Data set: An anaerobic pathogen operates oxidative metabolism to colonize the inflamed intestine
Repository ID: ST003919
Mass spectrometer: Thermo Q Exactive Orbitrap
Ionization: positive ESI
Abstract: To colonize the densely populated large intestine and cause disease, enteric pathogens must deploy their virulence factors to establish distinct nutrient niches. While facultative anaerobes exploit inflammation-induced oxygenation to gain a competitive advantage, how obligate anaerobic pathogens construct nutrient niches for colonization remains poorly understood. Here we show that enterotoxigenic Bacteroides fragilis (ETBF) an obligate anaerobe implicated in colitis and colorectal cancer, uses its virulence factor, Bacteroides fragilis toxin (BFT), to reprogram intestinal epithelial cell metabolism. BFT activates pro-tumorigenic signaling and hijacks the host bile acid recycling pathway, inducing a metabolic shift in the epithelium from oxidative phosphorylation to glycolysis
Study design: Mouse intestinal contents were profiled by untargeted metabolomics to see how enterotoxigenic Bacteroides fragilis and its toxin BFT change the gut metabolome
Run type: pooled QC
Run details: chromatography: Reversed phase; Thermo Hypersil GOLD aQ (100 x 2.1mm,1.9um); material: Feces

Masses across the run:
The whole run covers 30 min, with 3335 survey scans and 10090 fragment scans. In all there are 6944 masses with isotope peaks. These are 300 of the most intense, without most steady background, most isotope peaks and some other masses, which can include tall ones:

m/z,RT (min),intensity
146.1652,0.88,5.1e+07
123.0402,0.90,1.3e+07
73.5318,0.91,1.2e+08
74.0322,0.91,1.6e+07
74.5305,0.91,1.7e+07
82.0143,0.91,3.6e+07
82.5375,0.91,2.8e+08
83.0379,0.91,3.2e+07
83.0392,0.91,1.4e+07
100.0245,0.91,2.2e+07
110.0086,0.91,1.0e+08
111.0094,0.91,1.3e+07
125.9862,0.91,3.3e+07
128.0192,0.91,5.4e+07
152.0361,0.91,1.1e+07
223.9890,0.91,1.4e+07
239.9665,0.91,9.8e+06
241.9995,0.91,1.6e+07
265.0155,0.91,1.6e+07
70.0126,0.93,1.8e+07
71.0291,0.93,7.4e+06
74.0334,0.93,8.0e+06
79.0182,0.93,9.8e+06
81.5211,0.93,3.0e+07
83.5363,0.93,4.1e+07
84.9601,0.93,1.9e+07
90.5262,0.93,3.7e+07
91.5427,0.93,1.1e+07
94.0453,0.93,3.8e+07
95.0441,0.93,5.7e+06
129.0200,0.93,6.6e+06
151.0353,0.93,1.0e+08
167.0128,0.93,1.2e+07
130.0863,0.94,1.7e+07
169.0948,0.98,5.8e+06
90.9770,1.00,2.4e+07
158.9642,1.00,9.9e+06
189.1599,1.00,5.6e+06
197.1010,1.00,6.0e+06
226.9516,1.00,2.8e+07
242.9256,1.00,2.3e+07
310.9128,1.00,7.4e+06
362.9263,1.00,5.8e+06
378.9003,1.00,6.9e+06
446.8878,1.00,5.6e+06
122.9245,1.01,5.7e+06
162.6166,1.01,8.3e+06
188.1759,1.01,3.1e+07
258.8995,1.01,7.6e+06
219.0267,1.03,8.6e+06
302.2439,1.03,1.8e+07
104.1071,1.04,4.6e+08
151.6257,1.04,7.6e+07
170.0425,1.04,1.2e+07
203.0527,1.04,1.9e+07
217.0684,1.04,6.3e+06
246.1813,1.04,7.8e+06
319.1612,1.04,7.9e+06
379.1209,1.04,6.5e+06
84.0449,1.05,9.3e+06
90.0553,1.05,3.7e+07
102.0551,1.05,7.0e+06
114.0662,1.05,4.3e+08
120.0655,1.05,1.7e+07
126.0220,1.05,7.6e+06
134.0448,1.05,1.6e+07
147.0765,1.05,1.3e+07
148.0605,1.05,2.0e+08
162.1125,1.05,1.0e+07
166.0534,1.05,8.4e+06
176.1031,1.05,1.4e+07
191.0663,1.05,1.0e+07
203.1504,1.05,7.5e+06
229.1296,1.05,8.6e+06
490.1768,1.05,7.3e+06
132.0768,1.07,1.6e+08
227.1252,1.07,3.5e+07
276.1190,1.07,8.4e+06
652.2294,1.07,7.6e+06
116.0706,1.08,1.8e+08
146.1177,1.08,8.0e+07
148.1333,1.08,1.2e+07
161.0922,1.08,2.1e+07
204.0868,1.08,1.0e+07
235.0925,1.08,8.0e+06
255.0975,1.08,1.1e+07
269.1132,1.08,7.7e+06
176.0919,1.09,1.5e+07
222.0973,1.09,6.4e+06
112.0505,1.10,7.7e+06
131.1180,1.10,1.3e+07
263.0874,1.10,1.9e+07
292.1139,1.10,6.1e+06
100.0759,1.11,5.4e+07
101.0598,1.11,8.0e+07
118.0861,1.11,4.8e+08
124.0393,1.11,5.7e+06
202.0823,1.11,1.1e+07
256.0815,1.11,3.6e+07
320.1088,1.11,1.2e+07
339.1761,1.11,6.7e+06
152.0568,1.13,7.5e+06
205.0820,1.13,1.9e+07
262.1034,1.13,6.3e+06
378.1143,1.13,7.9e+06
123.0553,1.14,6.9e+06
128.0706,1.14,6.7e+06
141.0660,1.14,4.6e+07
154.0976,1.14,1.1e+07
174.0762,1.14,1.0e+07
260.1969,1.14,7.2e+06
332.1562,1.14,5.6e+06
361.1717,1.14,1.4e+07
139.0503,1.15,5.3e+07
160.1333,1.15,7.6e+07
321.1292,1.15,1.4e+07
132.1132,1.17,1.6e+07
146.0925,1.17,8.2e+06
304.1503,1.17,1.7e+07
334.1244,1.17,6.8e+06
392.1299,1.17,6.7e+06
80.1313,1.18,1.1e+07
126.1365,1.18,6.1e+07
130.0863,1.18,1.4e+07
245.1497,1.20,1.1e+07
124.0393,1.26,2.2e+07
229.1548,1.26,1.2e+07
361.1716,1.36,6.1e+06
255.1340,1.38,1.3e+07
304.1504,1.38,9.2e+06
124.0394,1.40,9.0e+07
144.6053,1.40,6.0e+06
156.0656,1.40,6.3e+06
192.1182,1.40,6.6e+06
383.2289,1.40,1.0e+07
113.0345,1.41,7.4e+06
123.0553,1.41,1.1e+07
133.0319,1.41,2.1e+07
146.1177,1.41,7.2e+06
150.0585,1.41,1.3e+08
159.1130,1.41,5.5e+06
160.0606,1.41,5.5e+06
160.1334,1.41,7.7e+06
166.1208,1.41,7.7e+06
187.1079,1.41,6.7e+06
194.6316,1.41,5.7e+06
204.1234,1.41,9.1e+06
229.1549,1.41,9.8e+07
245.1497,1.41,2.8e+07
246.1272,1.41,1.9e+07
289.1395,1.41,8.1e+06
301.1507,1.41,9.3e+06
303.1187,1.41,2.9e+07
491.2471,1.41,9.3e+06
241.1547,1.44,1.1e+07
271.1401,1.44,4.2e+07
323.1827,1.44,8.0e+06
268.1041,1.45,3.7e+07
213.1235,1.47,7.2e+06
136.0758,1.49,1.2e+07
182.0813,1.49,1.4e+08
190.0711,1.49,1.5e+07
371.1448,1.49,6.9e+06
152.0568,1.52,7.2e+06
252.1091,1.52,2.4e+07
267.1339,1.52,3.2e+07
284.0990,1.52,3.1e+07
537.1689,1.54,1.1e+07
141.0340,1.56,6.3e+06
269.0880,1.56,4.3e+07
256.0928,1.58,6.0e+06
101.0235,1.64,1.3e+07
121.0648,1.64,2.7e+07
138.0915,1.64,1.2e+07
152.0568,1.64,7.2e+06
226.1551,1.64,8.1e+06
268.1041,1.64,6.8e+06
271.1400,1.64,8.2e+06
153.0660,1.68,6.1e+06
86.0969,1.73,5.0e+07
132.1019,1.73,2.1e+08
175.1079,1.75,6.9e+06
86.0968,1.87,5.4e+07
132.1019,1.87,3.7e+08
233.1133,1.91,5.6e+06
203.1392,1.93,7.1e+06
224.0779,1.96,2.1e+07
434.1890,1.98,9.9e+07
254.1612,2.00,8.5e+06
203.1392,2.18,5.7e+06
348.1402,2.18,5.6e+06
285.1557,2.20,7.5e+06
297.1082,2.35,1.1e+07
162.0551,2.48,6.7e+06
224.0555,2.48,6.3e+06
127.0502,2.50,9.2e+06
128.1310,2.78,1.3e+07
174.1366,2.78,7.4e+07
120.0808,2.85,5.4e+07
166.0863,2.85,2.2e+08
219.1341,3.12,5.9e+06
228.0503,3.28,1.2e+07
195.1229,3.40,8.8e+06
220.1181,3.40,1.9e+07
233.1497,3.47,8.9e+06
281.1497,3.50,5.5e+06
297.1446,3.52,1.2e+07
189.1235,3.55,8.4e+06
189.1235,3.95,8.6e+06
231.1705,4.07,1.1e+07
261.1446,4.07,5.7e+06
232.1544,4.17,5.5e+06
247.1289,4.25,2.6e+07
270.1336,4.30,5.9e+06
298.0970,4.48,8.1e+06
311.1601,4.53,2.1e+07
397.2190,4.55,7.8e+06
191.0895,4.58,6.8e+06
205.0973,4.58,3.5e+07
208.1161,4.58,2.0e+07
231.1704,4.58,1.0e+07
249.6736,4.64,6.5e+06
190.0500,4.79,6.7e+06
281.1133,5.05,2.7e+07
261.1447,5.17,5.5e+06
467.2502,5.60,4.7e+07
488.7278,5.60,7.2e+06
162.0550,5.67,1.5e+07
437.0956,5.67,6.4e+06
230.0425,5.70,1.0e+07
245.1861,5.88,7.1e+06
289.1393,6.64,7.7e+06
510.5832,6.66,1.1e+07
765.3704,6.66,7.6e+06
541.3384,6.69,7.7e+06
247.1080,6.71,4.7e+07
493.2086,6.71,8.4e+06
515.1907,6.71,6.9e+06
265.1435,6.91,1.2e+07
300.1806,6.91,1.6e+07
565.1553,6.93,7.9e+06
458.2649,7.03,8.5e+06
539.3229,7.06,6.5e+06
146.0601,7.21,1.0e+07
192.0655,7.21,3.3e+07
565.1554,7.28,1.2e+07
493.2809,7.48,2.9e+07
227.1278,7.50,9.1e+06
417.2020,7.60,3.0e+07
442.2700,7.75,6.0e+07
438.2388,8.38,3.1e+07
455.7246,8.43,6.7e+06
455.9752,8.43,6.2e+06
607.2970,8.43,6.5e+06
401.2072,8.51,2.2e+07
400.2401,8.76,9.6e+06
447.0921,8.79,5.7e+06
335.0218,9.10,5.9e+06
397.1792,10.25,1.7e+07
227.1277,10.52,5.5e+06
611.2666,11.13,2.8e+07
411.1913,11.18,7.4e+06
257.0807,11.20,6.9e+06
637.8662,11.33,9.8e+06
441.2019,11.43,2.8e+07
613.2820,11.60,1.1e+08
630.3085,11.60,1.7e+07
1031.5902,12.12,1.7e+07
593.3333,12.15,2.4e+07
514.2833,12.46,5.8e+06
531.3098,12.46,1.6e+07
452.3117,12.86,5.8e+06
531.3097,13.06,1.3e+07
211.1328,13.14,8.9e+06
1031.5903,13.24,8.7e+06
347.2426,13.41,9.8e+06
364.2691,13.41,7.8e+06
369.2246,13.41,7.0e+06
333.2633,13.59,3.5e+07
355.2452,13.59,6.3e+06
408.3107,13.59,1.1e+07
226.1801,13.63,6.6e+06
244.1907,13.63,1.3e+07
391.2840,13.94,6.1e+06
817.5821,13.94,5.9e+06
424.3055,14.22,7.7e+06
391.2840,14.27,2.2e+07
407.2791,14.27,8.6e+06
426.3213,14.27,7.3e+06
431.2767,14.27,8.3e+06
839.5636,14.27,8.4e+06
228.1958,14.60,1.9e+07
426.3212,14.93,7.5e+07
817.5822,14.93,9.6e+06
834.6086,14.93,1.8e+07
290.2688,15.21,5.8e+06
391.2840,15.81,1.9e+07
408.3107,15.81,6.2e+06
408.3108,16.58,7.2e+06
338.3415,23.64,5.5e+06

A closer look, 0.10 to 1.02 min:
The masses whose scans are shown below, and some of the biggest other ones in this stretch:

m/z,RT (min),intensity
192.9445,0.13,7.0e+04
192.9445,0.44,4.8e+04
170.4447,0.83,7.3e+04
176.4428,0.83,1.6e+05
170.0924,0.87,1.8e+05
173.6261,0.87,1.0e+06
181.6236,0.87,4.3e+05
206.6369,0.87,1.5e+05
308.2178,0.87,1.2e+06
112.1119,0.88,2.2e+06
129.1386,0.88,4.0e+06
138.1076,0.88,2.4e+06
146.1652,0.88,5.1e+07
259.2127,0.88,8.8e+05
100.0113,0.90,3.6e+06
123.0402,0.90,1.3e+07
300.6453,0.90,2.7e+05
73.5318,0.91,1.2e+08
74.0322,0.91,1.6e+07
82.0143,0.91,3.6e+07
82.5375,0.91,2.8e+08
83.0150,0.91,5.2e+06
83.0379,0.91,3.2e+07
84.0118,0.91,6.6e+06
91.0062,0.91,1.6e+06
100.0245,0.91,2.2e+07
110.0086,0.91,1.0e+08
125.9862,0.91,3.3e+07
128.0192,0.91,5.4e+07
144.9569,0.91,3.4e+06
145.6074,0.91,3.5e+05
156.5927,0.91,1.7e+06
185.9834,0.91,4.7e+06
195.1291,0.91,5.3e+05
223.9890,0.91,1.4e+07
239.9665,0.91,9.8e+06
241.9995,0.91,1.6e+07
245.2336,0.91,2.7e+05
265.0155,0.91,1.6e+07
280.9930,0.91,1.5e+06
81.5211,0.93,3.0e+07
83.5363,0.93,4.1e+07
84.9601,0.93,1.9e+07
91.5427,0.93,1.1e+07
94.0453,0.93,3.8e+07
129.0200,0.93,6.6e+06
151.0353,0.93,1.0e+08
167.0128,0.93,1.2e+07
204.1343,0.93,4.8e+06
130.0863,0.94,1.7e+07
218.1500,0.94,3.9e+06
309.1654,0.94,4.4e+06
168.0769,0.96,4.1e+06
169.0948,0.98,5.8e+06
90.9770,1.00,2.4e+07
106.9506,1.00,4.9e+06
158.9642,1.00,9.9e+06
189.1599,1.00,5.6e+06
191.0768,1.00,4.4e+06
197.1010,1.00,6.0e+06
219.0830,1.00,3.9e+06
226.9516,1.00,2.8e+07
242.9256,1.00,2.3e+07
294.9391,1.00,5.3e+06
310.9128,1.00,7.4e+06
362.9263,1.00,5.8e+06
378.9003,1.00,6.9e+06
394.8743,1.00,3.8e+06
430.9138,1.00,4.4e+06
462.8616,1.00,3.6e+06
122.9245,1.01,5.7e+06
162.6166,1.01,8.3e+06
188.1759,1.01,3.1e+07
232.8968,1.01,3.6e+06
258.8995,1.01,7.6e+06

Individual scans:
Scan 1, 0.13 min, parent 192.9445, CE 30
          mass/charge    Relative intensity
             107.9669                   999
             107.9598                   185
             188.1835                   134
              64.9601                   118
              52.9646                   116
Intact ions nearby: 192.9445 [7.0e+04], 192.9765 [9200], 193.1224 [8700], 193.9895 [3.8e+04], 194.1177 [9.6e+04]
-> Reads as inorganic or metal-containing ion.

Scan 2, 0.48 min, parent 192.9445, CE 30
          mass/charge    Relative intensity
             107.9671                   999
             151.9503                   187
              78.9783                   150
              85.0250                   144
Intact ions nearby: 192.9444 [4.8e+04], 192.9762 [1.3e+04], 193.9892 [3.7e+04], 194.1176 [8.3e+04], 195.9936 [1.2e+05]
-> Reads as inorganic or metal-containing ion.

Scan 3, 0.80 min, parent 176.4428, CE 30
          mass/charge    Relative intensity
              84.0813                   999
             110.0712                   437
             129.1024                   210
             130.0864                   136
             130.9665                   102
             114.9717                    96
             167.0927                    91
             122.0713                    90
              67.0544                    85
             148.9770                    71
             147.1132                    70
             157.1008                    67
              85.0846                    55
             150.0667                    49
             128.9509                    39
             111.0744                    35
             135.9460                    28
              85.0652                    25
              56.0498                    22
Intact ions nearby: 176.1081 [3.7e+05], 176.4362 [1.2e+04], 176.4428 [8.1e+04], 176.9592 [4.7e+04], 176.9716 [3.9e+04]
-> No annotation. The spectrum may be mixed.

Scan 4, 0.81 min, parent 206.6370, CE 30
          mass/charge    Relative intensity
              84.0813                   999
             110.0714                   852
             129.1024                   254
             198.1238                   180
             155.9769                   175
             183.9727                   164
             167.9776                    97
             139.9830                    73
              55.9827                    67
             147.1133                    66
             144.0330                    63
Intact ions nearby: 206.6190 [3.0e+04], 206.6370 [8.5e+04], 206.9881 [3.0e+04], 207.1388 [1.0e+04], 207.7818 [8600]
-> No annotation.

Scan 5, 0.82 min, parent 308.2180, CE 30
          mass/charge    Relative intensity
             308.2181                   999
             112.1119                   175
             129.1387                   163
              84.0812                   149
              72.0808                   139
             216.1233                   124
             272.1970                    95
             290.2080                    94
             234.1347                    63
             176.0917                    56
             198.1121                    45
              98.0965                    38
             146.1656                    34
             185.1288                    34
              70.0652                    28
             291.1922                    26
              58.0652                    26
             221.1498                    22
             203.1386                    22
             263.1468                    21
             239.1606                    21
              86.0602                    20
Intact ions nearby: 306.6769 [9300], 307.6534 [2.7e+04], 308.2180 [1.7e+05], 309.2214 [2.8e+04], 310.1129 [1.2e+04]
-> C13H30N3O5+; most likely C13H29N3O5 as [M+H]+. No structure assigned. Class: Organooxygen compounds.
Peak formulas, by exact mass:
308.2181: C13H30N3O5+ precursor
291.1922: C13H27N2O5+ (loss of NH3)
290.2080: C13H28N3O4+ (loss of H2O)
272.1970: C13H26N3O3+ (loss of 2 H2O)
239.1606: C9H23N2O5+ (loss of C4H7N)
234.1347: C10H20NO5+ (loss of C3H10N2)
221.1498: C9H21N2O4+ (loss of C4H9NO)
216.1233: C10H18NO4+
203.1386: C9H19N2O3+
198.1121: C10H16NO3+
176.0917: C7H14NO4+
146.1656: C7H20N3+
129.1387: C7H17N2+
112.1119: C7H14N+
98.0965: C6H12N+
86.0602: C4H8NO+
84.0812: C5H10N+
72.0808: C4H10N+
70.0652: C4H8N+
58.0652: C3H8N+

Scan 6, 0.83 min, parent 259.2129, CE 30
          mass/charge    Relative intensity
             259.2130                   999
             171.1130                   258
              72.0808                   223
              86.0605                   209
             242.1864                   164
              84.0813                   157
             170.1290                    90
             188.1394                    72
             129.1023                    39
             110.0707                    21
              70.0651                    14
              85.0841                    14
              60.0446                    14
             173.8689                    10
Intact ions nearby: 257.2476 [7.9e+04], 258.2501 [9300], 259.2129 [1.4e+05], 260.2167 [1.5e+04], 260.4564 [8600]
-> C12H27N4O2+; most likely C12H26N4O2 as [M+H]+. No structure assigned. Class: Carboxylic acids and derivatives.
Candidates for C12H26N4O2 [M+H]+, with the chance of each:
NCCCCNCCCNC(=O)C1CC(O)CN1 (in silico) (15%)
other (85%)
Peak formulas, by exact mass:
259.2130: C12H27N4O2+ precursor
242.1864: C12H24N3O2+ (loss of NH3)
188.1394: C8H18N3O2+ (loss of C4H9N)
171.1130: C8H15N2O2+ (loss of C4H12N2)
170.1290: C8H16N3O+ (loss of C4H11NO)
129.1023: C6H13N2O+
110.0707: C5H8N3+
86.0605: C4H8NO+
84.0813: C5H10N+
72.0808: C4H10N+
70.0651: C4H8N+
60.0446: C2H6NO+

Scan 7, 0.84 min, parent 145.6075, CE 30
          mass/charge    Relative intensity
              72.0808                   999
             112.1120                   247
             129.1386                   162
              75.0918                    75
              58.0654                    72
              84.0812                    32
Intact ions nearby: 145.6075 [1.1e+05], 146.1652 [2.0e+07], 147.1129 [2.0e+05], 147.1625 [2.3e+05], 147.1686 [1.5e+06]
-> Unknown. The spectrum may be mixed.

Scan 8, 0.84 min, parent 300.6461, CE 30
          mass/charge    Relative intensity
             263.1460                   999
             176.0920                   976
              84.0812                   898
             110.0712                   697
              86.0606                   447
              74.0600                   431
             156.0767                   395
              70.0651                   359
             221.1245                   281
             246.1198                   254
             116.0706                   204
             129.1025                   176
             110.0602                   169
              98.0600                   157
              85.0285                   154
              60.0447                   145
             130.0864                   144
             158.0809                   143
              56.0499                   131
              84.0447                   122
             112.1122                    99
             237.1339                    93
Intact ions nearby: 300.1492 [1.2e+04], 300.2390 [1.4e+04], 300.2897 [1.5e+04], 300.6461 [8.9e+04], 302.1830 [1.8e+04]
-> Small ions: 98.0600 C5H8NO+, 86.0606 C4H8NO+, 85.0285 C4H5O2+, 84.0812 C5H10N+, 84.0447 C4H6NO+, 74.0600 C3H8NO+, 70.0651 C4H8N+, 60.0447 C2H6NO+, 56.0499 C3H6N+.

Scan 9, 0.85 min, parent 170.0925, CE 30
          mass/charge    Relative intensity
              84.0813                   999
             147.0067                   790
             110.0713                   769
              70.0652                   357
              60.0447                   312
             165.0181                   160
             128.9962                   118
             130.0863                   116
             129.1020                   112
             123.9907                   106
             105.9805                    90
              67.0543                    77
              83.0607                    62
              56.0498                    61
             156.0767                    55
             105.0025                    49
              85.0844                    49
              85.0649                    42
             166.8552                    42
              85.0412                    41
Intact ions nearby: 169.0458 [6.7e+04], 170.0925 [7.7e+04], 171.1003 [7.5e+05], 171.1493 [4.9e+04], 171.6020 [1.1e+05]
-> Neutral losses: C2H4O2 to 110.0713. Small ions: 156.0767 C6H10N3O2+, 110.0713 C5H8N3+, 84.0813 C5H10N+, 83.0607 C4H7N2+, 70.0652 C4H8N+, 67.0543 C5H7+, 60.0447 C2H6NO+, 56.0498 C3H6N+. The spectrum may be mixed.

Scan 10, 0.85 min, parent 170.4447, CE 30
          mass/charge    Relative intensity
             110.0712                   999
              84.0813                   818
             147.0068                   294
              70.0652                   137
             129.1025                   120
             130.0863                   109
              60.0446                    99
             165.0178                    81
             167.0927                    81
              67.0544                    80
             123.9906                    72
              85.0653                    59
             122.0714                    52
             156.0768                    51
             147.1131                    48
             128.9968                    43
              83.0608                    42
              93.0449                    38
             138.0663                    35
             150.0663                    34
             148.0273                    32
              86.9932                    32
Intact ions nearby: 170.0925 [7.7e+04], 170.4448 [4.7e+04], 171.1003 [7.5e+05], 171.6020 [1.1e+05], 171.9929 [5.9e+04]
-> No annotation. The spectrum may be mixed.

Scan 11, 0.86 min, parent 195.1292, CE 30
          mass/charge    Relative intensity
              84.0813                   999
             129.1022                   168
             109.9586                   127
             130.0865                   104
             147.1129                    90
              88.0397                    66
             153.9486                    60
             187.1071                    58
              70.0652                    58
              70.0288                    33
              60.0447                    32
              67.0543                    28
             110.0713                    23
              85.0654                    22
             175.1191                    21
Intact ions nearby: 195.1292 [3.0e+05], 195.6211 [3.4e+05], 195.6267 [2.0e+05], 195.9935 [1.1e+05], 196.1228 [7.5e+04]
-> No annotation. The spectrum may be mixed.

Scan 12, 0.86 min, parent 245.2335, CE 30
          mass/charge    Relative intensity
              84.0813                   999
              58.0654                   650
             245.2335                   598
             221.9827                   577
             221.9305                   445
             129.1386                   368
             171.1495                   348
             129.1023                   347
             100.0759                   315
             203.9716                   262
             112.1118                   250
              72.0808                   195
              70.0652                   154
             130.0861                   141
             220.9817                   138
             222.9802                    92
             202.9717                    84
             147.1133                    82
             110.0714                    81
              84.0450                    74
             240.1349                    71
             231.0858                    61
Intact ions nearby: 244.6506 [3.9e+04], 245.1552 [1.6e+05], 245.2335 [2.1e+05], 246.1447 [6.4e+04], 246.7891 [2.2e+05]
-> C12H29N4O+; most likely C12H28N4O as [M+H]+. No structure assigned. The spectrum may be mixed.
Candidates for C12H28N4O [M+H]+, with the chance of each:
CC(=O)NCCCCNCCCNCCCN (31%)
N1-acetylspermine, CC(=O)NCCCNCCCCNCCCN (30%)
CC(=O)NCCCNCCCNCCCCN (6%)
other (33%)
Peak formulas, by exact mass:
245.2335: C12H29N4O+ precursor
171.1495: C9H19N2O+ (loss of C3H10N2)
129.1386: C7H17N2+
129.1023: C6H13N2O+
112.1118: C7H14N+
110.0714: C5H8N3+
100.0759: C5H10NO+
84.0813: C5H10N+
84.0450: C4H6NO+
72.0808: C4H10N+
70.0652: C4H8N+
58.0654: C3H8N+

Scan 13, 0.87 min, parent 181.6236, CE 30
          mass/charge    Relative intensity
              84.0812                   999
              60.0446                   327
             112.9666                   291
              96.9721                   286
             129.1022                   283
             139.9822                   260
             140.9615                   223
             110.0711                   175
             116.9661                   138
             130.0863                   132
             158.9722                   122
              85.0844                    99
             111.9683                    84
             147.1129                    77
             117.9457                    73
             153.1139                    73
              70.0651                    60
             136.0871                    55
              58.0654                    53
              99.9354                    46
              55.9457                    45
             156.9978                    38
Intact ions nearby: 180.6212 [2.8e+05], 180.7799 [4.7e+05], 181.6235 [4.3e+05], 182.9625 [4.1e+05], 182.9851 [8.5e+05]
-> No confident match or formula. The spectrum may be mixed.

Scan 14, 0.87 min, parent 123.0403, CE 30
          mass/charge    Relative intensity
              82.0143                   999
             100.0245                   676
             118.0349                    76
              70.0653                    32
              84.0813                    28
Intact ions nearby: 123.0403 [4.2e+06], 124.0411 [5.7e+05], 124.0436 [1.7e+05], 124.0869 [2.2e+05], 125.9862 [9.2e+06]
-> Likely magnesium adduct ion: MgC4H7N2O+.

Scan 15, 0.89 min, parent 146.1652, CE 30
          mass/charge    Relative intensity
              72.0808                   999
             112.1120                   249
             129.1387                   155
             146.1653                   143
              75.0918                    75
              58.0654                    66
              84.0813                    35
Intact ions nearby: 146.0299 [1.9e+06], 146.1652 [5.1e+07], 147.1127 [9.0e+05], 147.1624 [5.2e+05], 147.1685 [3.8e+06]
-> Neutral formula C7H19N3 ([M+H]+); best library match spermidine, SMILES NCCCCNCCCN.
Peak formulas, by exact mass:
146.1653: C7H20N3+ precursor
129.1387: C7H17N2+ (loss of NH3)
75.0918: C3H11N2+ (loss of C4H9N)
72.0808: C4H10N+ from *CCCCN
58.0654: C3H8N+ (loss of C4H12N2)

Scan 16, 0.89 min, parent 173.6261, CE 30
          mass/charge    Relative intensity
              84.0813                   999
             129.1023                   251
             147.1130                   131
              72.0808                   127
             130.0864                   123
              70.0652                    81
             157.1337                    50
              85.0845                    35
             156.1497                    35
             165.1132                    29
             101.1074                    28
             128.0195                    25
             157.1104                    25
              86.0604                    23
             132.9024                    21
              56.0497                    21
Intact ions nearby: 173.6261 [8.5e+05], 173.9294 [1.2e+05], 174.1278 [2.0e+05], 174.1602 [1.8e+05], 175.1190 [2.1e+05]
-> No confident match or formula.

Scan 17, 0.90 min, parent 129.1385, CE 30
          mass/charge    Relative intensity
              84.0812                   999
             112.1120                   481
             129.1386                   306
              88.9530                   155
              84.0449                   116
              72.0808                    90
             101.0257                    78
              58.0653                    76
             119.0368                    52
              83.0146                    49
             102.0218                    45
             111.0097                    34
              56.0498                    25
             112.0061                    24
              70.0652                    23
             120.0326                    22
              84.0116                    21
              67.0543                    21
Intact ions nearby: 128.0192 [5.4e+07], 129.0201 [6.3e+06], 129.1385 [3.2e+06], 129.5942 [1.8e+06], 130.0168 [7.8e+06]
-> Comes out with scan 15, and together they fit one molecule, C7H19N3, as [M+H]+ there and [M+H-NH3]+ here. The ion is then C7H17N2+.
Candidates for C7H16N2 [M+H]+, with the chance of each:
3-pyrrolidin-1-ylpropan-1-amine, NCCCN1CCCC1 (13%)
1,5-diazonane, C1CCNCCCNC1 (5%)
other (82%)
Peak formulas, by exact mass:
129.1386: C7H17N2+ precursor
112.1120: C7H14N+ (loss of NH3)
84.0812: C5H10N+ (loss of C2H7N)
72.0808: C4H10N+ (loss of C3H7N)
58.0653: C3H8N+ (loss of C4H9N)

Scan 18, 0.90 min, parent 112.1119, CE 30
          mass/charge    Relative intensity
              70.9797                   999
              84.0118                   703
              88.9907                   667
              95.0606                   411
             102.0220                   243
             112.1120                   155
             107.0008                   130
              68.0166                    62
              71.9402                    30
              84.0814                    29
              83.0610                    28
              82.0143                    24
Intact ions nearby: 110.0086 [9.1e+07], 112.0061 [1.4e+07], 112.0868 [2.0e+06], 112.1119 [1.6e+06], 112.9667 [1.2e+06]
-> Comes out with scan 5, which has this ion among its fragments, so it may be a piece formed before the scan. From this scan alone: The ion is C7H14N+. This scan alone may not settle the call. Much of the strong signal is not assigned to this ion. The spectrum may be mixed.

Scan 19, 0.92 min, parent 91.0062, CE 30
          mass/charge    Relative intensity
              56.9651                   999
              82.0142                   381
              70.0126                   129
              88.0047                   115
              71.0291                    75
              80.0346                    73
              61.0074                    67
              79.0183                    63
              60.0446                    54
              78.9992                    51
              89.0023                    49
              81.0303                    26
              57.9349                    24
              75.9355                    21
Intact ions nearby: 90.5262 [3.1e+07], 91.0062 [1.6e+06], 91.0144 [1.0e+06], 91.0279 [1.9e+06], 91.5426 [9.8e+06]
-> No annotation. The spectrum may be mixed.

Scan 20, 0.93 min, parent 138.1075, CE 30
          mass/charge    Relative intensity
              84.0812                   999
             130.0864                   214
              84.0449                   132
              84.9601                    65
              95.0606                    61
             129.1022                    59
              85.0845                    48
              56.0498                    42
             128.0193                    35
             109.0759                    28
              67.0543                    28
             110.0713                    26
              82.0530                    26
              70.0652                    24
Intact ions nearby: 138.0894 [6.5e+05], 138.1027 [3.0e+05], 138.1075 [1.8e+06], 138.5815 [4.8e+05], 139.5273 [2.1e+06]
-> Unassigned. The spectrum may be mixed.

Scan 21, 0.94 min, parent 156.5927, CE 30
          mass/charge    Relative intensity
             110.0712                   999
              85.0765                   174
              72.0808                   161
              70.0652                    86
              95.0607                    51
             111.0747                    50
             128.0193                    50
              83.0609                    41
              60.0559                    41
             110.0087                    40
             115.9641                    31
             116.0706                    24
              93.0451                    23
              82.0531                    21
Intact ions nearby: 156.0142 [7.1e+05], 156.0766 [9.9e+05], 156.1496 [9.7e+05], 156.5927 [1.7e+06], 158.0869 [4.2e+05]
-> No annotation. The spectrum may be mixed.

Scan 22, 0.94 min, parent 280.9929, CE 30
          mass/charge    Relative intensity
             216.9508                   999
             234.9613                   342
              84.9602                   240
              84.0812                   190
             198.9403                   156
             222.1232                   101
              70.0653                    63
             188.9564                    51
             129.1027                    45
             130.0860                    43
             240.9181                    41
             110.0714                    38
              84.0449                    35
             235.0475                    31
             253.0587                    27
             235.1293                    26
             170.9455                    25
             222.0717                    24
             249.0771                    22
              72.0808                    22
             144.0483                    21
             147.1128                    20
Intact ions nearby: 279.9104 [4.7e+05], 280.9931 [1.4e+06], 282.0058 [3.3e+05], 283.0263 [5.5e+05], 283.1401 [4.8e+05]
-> Small ions: 70.0653 C4H8N+.

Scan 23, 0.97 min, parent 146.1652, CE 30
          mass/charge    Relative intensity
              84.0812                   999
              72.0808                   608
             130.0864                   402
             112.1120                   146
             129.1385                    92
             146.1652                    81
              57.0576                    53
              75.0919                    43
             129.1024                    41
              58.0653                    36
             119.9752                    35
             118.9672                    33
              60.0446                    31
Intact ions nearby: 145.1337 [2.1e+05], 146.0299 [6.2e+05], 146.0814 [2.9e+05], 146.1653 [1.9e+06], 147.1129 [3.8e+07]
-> C7H19N3, seen as [M+H]+; assigned to spermidine, NCCCCNCCCN. Much of the strong signal is not assigned to this ion.

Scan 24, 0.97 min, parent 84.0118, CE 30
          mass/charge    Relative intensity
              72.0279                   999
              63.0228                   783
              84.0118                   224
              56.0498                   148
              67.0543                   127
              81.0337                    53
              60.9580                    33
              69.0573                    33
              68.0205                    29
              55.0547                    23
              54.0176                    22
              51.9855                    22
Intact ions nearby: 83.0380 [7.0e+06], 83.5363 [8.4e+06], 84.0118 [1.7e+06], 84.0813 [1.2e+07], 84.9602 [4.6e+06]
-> No annotation. The spectrum may be mixed.

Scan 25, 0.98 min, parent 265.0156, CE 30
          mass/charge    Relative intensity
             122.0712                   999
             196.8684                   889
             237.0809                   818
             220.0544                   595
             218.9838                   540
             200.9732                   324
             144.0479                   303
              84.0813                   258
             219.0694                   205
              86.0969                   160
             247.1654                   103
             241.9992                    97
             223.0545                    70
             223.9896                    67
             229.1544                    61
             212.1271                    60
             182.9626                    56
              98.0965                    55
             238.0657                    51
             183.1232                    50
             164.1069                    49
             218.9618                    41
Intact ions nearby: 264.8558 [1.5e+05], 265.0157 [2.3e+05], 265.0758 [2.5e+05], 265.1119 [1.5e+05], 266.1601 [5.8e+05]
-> Reads as inorganic or metal-containing ion. This scan alone may not settle the call. The spectrum may be mixed.

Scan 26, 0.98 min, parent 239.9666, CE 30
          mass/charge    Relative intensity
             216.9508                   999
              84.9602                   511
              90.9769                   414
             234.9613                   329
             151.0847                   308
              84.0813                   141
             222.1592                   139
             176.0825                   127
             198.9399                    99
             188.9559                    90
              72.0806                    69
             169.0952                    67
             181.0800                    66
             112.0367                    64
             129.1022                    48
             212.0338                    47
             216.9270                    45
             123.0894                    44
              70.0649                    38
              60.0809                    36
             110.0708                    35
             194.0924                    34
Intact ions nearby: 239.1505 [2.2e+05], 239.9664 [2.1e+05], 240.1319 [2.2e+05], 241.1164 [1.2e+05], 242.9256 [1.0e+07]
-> Reads as inorganic or metal-containing ion. This scan alone may not settle the call. The spectrum may be mixed.

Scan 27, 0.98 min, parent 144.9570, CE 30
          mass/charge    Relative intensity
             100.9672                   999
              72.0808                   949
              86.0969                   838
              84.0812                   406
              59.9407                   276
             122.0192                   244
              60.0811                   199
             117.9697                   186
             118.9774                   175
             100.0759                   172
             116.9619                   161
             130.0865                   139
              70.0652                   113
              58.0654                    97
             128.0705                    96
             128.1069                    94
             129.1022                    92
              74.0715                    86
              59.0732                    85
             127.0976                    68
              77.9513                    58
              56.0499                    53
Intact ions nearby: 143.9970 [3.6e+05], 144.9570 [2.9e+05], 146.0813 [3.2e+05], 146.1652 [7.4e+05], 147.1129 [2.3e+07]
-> Reads as inorganic or metal-containing ion. This scan alone may not settle the call. The spectrum may be mixed.

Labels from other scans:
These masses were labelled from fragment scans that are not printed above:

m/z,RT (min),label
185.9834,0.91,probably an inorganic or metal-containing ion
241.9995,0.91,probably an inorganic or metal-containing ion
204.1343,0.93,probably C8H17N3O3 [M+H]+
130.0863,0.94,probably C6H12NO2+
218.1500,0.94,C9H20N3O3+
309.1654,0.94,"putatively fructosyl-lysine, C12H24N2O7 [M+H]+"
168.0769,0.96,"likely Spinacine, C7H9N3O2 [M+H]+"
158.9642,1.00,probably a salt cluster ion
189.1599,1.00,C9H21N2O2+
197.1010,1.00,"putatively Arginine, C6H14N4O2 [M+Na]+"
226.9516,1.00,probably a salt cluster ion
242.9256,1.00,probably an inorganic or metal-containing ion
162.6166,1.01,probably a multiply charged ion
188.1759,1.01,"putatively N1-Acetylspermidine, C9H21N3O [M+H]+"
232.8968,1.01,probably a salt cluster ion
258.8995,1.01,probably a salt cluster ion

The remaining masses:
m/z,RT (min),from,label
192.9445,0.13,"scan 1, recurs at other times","probably an inorganic or metal-containing ion (perhaps background, or a peak's tail)"
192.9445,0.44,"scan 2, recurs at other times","probably an inorganic or metal-containing ion (perhaps background, or a peak's tail)"
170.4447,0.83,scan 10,unknown
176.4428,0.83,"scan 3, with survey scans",probably an isotope peak of 176.1081
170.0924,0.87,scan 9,unknown
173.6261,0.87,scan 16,unknown
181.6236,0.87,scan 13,unknown
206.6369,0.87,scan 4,unknown
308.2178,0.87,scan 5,probably C13H29N3O5 [M+H]+
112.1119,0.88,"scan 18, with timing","C7H14N+, probably an in-source fragment of the molecule that gives 308.2178 (C13H29N3O5)"
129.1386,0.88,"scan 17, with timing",probably [M+H-NH3]+ of the molecule that gives 146.1652 (putatively spermidine)
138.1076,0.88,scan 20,unknown
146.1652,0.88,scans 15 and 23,"putatively spermidine, C7H19N3 [M+H]+"
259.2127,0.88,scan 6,probably C12H26N4O2 [M+H]+
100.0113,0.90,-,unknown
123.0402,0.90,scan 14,probably a magnesium adduct ion
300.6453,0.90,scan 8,unknown
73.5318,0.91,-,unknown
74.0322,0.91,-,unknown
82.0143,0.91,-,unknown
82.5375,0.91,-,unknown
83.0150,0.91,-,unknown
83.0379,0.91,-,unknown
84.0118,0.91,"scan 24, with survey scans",probably an isotope peak of 82.0143
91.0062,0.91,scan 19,unknown
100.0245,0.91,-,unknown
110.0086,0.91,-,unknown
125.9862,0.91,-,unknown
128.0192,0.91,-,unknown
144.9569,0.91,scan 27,probably an inorganic or metal-containing ion
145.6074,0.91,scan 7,unknown
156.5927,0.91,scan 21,unknown
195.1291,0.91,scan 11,unknown
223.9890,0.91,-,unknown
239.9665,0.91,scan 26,probably an inorganic or metal-containing ion
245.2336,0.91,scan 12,probably C12H28N4O [M+H]+ (the spectrum may be mixed)
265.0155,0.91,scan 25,probably an inorganic or metal-containing ion
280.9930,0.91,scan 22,unknown
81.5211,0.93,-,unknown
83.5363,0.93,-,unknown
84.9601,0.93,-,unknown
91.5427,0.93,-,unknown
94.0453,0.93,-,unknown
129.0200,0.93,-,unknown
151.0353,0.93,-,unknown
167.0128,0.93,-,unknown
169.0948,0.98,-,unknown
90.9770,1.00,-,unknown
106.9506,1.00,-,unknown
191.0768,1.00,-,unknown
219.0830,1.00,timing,probably [M+2Na-H]+ of the molecule that gives 197.1010 (putatively Arginine)
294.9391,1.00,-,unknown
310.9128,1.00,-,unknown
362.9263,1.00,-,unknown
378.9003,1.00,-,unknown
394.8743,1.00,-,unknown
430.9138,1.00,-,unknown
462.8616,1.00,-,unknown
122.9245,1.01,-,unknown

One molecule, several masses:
- At 0.87 min, 2 masses probably come from one molecule, C13H29N3O5: 308.2178 [M+H]+ and 112.1119 fragment.
- At 0.88 min, 2 masses probably come from one molecule, putatively spermidine (C7H19N3): 146.1652 [M+H]+ and 129.1386 [M+H-NH3]+.
- At 1.00 min, 2 masses probably come from one molecule, putatively Arginine (C6H14N4O2): 197.1010 [M+Na]+ and 219.0830 [M+2Na-H]+.